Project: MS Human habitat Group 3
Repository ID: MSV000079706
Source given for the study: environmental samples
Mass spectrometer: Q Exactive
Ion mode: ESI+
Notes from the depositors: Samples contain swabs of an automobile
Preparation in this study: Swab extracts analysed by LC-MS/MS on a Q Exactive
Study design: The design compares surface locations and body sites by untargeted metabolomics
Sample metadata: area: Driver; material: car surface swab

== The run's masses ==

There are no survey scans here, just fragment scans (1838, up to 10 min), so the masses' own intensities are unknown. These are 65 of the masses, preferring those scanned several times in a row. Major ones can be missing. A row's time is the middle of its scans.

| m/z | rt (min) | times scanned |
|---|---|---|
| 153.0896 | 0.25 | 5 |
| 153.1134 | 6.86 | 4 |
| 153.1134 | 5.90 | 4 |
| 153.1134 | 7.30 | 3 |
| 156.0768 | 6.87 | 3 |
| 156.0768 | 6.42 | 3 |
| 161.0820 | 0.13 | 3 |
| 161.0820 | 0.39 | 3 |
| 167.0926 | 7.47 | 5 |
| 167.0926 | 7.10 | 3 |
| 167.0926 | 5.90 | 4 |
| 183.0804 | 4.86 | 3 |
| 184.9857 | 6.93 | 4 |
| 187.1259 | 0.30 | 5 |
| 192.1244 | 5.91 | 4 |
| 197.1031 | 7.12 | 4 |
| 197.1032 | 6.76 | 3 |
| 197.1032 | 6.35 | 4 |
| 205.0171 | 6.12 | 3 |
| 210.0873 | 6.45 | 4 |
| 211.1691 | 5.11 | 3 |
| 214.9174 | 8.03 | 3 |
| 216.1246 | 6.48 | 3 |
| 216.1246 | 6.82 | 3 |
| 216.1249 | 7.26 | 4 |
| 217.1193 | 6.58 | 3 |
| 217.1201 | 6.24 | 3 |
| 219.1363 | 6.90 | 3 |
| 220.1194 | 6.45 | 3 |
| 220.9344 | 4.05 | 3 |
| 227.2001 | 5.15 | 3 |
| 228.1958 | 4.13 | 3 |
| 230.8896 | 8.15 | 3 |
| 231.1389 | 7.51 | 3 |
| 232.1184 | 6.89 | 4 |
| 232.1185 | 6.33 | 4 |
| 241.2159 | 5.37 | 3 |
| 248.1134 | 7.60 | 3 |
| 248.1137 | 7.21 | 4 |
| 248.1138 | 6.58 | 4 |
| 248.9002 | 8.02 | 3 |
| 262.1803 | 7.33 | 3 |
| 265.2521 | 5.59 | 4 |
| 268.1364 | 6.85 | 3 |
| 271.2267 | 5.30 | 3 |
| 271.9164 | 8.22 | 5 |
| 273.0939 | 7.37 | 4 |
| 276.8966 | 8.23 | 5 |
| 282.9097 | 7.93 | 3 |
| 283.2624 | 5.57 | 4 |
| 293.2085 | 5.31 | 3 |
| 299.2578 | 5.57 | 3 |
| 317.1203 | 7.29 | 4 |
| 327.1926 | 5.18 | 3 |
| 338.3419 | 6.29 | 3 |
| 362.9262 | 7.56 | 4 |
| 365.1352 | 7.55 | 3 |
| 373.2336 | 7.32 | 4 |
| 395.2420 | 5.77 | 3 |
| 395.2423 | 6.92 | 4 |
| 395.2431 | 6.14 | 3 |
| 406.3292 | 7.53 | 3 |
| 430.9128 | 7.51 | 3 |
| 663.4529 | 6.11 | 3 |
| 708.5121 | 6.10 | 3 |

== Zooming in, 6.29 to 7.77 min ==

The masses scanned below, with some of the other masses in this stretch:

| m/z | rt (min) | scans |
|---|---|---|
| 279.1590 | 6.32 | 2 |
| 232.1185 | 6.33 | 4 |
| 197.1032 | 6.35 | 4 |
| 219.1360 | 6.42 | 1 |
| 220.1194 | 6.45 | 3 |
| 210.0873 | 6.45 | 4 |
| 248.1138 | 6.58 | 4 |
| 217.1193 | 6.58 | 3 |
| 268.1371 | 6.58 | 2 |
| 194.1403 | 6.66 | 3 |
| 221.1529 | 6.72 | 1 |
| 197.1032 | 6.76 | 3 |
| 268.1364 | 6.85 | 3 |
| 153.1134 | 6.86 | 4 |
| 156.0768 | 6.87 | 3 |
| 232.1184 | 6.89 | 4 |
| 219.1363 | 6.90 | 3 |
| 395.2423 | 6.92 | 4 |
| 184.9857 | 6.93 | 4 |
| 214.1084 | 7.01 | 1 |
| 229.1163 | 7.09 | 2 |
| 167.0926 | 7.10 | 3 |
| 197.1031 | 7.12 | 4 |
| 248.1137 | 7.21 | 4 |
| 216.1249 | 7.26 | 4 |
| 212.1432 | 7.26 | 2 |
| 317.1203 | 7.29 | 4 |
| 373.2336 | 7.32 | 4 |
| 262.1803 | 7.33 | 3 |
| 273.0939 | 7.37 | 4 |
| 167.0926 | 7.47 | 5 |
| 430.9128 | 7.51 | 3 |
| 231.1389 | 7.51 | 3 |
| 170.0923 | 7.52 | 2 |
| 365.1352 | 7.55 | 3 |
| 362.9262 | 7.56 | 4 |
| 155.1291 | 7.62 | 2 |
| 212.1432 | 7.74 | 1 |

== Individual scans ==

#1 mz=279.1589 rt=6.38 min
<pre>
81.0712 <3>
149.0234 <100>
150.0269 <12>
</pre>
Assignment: Tentatively Dibutyl phthalate, CCCCOC(=O)c1ccccc1C(=O)OCCCC or a related isomer (C16H22O4, [M+H]+). Confidence 0.58.
Annotated peaks: 149.0234 C8H5O3+

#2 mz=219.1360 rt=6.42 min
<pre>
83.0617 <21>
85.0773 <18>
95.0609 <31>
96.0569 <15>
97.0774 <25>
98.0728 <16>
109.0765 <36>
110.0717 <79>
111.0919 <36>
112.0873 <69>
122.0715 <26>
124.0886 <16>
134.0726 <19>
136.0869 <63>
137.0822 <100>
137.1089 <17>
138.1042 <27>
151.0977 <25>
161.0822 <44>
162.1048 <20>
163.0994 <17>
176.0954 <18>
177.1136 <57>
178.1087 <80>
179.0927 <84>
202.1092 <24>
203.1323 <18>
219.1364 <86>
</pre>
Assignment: Ion formula C10H15N6+; adduct and structure open. Confidence 0.97.
Annotated peaks: 219.1364 C10H15N6+ precursor | 202.1092 C10H12N5+ loss of NH3 | 178.1087 C8H12N5+ loss of C2H3N | 163.0994 C8H11N4+ loss of C2H4N2 | 161.0822 C8H9N4+ loss of C2H6N2 | 151.0977 C7H11N4+ loss of C3H4N2 | 137.0822 C6H9N4+ loss of C4H6N2 | 136.0869 C7H10N3+ loss of C3H5N3 | 134.0726 C7H8N3+ loss of C3H7N3 | 122.0715 C6H8N3+ loss of C4H7N3 | 112.0873 C5H10N3+ | 111.0919 C6H11N2+ | 110.0717 C5H8N3+ | 109.0765 C6H9N2+ | 96.0569 C4H6N3+ | 95.0609 C5H7N2+ | 85.0773 C4H9N2+

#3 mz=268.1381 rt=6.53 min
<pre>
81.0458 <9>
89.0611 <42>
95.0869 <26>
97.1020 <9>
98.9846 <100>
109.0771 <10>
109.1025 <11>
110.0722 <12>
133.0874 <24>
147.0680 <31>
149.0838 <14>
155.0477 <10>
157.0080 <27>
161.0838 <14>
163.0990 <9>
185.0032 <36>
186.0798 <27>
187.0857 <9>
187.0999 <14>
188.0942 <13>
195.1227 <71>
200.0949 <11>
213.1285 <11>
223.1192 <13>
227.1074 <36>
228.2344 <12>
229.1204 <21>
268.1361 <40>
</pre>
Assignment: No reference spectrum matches. No confident formula. Low-mass fragments fit 97.1020 C7H13+.

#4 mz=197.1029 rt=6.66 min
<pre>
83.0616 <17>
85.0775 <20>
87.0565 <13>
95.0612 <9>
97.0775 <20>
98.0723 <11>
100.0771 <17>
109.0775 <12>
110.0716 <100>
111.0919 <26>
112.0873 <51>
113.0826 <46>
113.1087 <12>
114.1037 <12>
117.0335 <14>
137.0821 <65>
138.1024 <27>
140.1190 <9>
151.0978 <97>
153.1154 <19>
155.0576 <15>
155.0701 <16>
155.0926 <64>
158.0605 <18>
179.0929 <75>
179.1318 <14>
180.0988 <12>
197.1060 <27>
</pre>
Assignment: Ion C8H13N4O2+, likely [M+H]+ of C8H12N4O2; structure open. Confidence 0.84.
Annotated peaks: 197.1060 C8H13N4O2+ precursor | 179.0929 C8H11N4O+ loss of H2O | 155.0926 C6H11N4O+ loss of C2H2O | 155.0701 C6H9N3O2+• | 155.0576 C5H7N4O2+ loss of C3H6 | 151.0978 C7H11N4+ loss of CH2O2 | 138.1024 C7H12N3+ loss of CHNO2 | 137.0821 C6H9N4+ loss of C2H4O2 | 114.1037 C5H12N3+ loss of C3HNO2 | 113.0826 C4H9N4+ loss of C4H4O2 | 112.0873 C5H10N3+ loss of C3H3NO2 | 111.0919 C6H11N2+ loss of C2H2N2O2 | 110.0716 C5H8N3+ loss of C3H5NO2 | 98.0723 C4H8N3+ loss of C4H5NO2 | 95.0612 C5H7N2+ | 87.0565 C3H7N2O+ | 83.0616 C4H7N2+
Possible structures for C8H12N4O2 [M+H]+ (probability): 2-acetamido-3-(1H-imidazol-5-yl)propanamide, CC(=O)NC(Cc1cnc[nH]1)C(N)=O: 9% | N-acetyl-2-amino-3-(1H-imidazol-5-yl)propanamide, CC(=O)NC(=O)C(N)Cc1cnc[nH]1: 6% | CC(=N)NC(Cc1cnc[nH]1)C(=O)O (in silico): 3% | not listed: 82%

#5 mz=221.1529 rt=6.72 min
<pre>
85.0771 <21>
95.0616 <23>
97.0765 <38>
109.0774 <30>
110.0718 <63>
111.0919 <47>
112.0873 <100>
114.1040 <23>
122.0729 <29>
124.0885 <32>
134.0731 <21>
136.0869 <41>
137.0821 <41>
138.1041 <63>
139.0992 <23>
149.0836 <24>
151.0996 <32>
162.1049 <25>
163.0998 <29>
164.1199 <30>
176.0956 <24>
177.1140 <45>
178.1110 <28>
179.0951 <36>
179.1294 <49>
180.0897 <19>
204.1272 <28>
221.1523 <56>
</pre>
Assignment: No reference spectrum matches. No confident formula. Neutral losses: NH3 to 204.1272, C2H7N to 176.0956. Low-mass fragments fit 112.0873 C5H10N3+, 110.0718 C5H8N3+. Often a marker: 110.0718 (histidine immonium); isomers are possible.

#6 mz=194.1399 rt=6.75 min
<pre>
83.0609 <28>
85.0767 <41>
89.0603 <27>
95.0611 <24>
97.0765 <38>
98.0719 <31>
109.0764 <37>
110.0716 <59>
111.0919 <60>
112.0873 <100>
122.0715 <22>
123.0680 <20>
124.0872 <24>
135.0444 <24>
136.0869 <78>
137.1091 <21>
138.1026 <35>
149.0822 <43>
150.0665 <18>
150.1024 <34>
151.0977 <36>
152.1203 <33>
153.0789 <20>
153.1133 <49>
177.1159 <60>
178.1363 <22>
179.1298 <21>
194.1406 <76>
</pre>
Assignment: Ion formula C9H16N5+; adduct and structure open. Confidence 0.99.
Annotated peaks: 194.1406 C9H16N5+ precursor | 153.1133 C7H13N4+ loss of C2H3N | 151.0977 C7H11N4+ loss of C2H5N | 150.1024 C8H12N3+ loss of CH4N2 | 149.0822 C7H9N4+ loss of C2H7N | 138.1026 C7H12N3+ loss of C2H4N2 | 136.0869 C7H10N3+ loss of C2H6N2 | 124.0872 C6H10N3+ loss of C3H6N2 | 123.0680 C5H7N4+ loss of C4H9N | 122.0715 C6H8N3+ loss of C3H8N2 | 112.0873 C5H10N3+ loss of C4H6N2 | 111.0919 C6H11N2+ loss of C3H5N3 | 110.0716 C5H8N3+ loss of C4H8N2 | 109.0764 C6H9N2+ loss of C3H7N3 | 98.0719 C4H8N3+ loss of C5H8N2 | 97.0765 C5H9N2+ loss of C4H7N3 | 95.0611 C5H7N2+ loss of C4H9N3 | 85.0767 C4H9N2+ | 83.0609 C4H7N2+

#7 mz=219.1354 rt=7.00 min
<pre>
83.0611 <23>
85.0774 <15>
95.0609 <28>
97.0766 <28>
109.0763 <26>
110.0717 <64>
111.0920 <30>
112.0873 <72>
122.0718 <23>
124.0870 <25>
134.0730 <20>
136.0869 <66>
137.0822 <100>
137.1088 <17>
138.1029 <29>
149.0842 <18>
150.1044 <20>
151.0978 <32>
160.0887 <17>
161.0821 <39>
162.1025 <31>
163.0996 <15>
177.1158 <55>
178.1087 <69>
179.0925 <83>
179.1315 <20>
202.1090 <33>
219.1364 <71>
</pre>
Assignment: Ion formula C10H15N6+; adduct and structure open. Confidence 0.97.
Annotated peaks: 219.1364 C10H15N6+ precursor | 202.1090 C10H12N5+ loss of NH3 | 178.1087 C8H12N5+ loss of C2H3N | 162.1025 C9H12N3+ loss of CH3N3 | 161.0821 C8H9N4+ loss of C2H6N2 | 151.0978 C7H11N4+ loss of C3H4N2 | 138.1029 C7H12N3+ loss of C3H3N3 | 137.1088 C8H13N2+ loss of C2H2N4 | 137.0822 C6H9N4+ loss of C4H6N2 | 136.0869 C7H10N3+ loss of C3H5N3 | 124.0870 C6H10N3+ loss of C4H5N3 | 122.0718 C6H8N3+ loss of C4H7N3 | 112.0873 C5H10N3+ | 111.0920 C6H11N2+ | 110.0717 C5H8N3+ | 109.0763 C6H9N2+ | 97.0766 C5H9N2+ | 95.0609 C5H7N2+ | 83.0611 C4H7N2+

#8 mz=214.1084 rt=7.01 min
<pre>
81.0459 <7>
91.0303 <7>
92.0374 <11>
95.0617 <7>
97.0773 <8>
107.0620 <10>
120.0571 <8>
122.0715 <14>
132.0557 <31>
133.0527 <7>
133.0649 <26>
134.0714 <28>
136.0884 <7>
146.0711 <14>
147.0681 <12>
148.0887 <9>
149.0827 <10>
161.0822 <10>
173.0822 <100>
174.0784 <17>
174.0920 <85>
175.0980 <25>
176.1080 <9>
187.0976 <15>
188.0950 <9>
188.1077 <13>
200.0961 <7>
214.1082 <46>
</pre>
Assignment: Ion formula C11H12N5+; adduct and structure open. Confidence 0.96.
Annotated peaks: 214.1082 C11H12N5+ precursor | 187.0976 C10H11N4+ loss of HCN | 174.0784 C8H8N5+ loss of C3H4 | 173.0822 C9H9N4+ loss of C2H3N | 161.0822 C8H9N4+ loss of C3H3N | 149.0827 C7H9N4+ loss of C4H3N | 146.0711 C8H8N3+ loss of C3H4N2 | 136.0884 C7H10N3+ loss of C4H2N2 | 134.0714 C7H8N3+ loss of C4H4N2 | 133.0649 C7H7N3+• | 132.0557 C7H6N3+ loss of C4H6N2 | 122.0715 C6H8N3+ loss of C5H4N2 | 97.0773 C5H9N2+ | 92.0374 C5H4N2+• | 91.0303 C5H3N2+ | 81.0459 C4H5N2+

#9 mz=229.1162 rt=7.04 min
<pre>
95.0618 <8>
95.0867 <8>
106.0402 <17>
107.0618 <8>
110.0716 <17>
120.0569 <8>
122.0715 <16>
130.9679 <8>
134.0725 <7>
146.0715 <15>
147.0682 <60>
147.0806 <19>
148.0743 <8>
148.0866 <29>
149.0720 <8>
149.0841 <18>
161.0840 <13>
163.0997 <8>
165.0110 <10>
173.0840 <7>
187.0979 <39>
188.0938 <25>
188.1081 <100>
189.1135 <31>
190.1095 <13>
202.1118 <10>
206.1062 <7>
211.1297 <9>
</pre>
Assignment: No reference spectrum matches. No confident formula. Low-mass fragments fit 146.0715 C8H8N3+, 122.0715 C6H8N3+, 110.0716 C5H8N3+, 106.0402 C5H4N3+. Often a marker: 110.0716 (histidine immonium); isomers are possible.

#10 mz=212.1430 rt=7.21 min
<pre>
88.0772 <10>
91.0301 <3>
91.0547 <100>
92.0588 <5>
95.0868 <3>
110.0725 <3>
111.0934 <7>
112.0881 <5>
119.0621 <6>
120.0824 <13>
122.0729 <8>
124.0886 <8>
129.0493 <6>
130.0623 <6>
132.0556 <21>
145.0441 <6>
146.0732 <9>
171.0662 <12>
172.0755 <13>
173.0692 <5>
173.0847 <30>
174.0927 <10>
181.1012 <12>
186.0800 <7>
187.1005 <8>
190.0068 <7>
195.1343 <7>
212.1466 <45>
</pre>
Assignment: Ion formula C15H18N+; adduct and structure open. Confidence 0.96.
Annotated peaks: 212.1466 C15H18N+ precursor | 181.1012 C14H13+ loss of CH5N | 91.0547 C7H7+

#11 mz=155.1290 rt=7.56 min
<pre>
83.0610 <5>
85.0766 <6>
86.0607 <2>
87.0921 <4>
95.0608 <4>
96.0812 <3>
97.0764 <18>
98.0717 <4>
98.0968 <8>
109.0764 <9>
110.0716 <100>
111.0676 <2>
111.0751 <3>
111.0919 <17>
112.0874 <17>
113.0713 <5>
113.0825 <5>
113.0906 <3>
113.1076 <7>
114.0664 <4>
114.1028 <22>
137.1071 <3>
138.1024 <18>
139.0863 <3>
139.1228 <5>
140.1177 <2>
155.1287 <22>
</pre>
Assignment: Ion C7H15N4+, likely [M+H]+ of C7H14N4; structure open. Confidence 0.70.
Annotated peaks: 155.1287 C7H15N4+ precursor | 138.1024 C7H12N3+ loss of NH3 | 114.1028 C5H12N3+ loss of C2H3N | 113.1076 C6H13N2+ loss of CH2N2 | 113.0825 C4H9N4+ loss of C3H6 | 112.0874 C5H10N3+ loss of C2H5N | 111.0919 C6H11N2+ loss of CH4N2 | 110.0716 C5H8N3+ loss of C2H7N | 109.0764 C6H9N2+ loss of CH6N2 | 98.0968 C6H12N+ loss of CH3N3 | 97.0764 C5H9N2+ loss of C2H6N2 | 95.0608 C5H7N2+ loss of C2H8N2 | 87.0921 C4H11N2+ loss of C3H4N2 | 85.0766 C4H9N2+ loss of C3H6N2 | 83.0610 C4H7N2+ loss of C3H8N2

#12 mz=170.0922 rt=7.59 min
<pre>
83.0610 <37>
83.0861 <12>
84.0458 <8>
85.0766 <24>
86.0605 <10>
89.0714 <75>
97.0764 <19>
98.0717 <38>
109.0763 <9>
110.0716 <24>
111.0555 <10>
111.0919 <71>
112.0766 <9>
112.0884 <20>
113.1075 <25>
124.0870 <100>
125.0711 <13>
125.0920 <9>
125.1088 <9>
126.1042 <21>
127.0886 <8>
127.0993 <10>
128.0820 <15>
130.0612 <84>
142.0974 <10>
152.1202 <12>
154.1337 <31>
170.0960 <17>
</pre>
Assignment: Ion C7H12N3O2+, likely [M+H]+ of C7H11N3O2; structure open. Confidence 0.82.
Annotated peaks: 142.0974 C6H12N3O+ loss of CO | 130.0612 C4H8N3O2+ loss of C3H4 | 128.0820 C5H10N3O+ loss of C2H2O | 125.0711 C6H9N2O+ loss of CH3NO | 124.0870 C6H10N3+ loss of CH2O2 | 112.0766 C6H10NO+ loss of CH2N2O | 111.0919 C6H11N2+ loss of CHNO2 | 111.0555 C5H7N2O+ loss of C2H5NO | 110.0716 C5H8N3+ loss of C2H4O2 | 109.0763 C6H9N2+ loss of CH3NO2 | 98.0717 C4H8N3+ loss of C3H4O2 | 97.0764 C5H9N2+ loss of C2H3NO2 | 89.0714 C3H9N2O+ loss of C4H3NO | 86.0605 C4H8NO+ loss of C3H4N2O | 85.0766 C4H9N2+ loss of C3H3NO2 | 83.0861 C6H11+ loss of CHN3O2 | 83.0610 C4H7N2+ loss of C3H5NO2

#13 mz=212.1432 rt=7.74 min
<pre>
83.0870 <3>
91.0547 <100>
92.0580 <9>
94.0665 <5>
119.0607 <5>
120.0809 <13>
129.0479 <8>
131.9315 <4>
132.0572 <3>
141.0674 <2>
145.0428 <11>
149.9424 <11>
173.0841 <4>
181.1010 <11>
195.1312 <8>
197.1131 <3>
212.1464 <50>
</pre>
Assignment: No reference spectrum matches. Candidate ion formulas, none certain: C15H18N+ 0.27. Neutral losses: CH5N to 181.1010. Low-mass fragments fit 120.0809 C8H10N+, 91.0547 C7H7+. Often a marker: 91.0547 (benzyl or tropylium); isomers are possible.

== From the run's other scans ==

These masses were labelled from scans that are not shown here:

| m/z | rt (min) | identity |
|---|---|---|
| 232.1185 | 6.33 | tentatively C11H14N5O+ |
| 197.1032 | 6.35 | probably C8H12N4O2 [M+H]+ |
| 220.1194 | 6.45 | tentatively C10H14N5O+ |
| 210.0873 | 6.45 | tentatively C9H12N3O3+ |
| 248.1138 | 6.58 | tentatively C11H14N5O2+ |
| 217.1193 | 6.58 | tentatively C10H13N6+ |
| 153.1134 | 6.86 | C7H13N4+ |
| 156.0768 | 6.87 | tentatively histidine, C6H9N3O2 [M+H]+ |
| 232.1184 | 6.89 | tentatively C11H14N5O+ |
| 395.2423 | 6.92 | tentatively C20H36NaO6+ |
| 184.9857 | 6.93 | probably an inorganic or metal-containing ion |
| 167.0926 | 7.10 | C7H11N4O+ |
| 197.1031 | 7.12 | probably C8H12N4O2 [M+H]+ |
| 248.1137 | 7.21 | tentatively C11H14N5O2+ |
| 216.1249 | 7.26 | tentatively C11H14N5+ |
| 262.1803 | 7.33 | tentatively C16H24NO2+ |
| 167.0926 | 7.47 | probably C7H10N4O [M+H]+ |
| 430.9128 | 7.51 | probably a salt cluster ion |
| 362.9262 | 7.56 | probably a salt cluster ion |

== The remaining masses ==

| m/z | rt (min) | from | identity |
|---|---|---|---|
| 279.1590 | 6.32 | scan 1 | tentatively Dibutyl phthalate or an isomer, C16H22O4 [M+H]+, usually a lab contaminant |
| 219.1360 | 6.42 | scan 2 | C10H15N6+ |
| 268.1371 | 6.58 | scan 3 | unknown |
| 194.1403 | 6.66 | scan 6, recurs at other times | C9H16N5+ (perhaps background, or a peak's tail) |
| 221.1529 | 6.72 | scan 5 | unknown |
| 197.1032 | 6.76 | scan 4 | probably C8H12N4O2 [M+H]+ |
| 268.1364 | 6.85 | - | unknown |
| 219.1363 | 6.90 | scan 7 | C10H15N6+ |
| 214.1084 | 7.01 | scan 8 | C11H12N5+ |
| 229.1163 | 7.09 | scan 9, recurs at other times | unknown (perhaps background, or a peak's tail) |
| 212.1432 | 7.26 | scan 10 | C15H18N+ |
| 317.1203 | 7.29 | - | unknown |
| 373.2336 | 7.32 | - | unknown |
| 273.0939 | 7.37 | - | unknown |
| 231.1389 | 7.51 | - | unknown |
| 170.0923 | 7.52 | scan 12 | probably C7H11N3O2 [M+H]+ |
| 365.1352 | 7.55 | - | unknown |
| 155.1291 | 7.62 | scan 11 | probably C7H14N4 [M+H]+ |
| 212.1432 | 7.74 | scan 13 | unknown |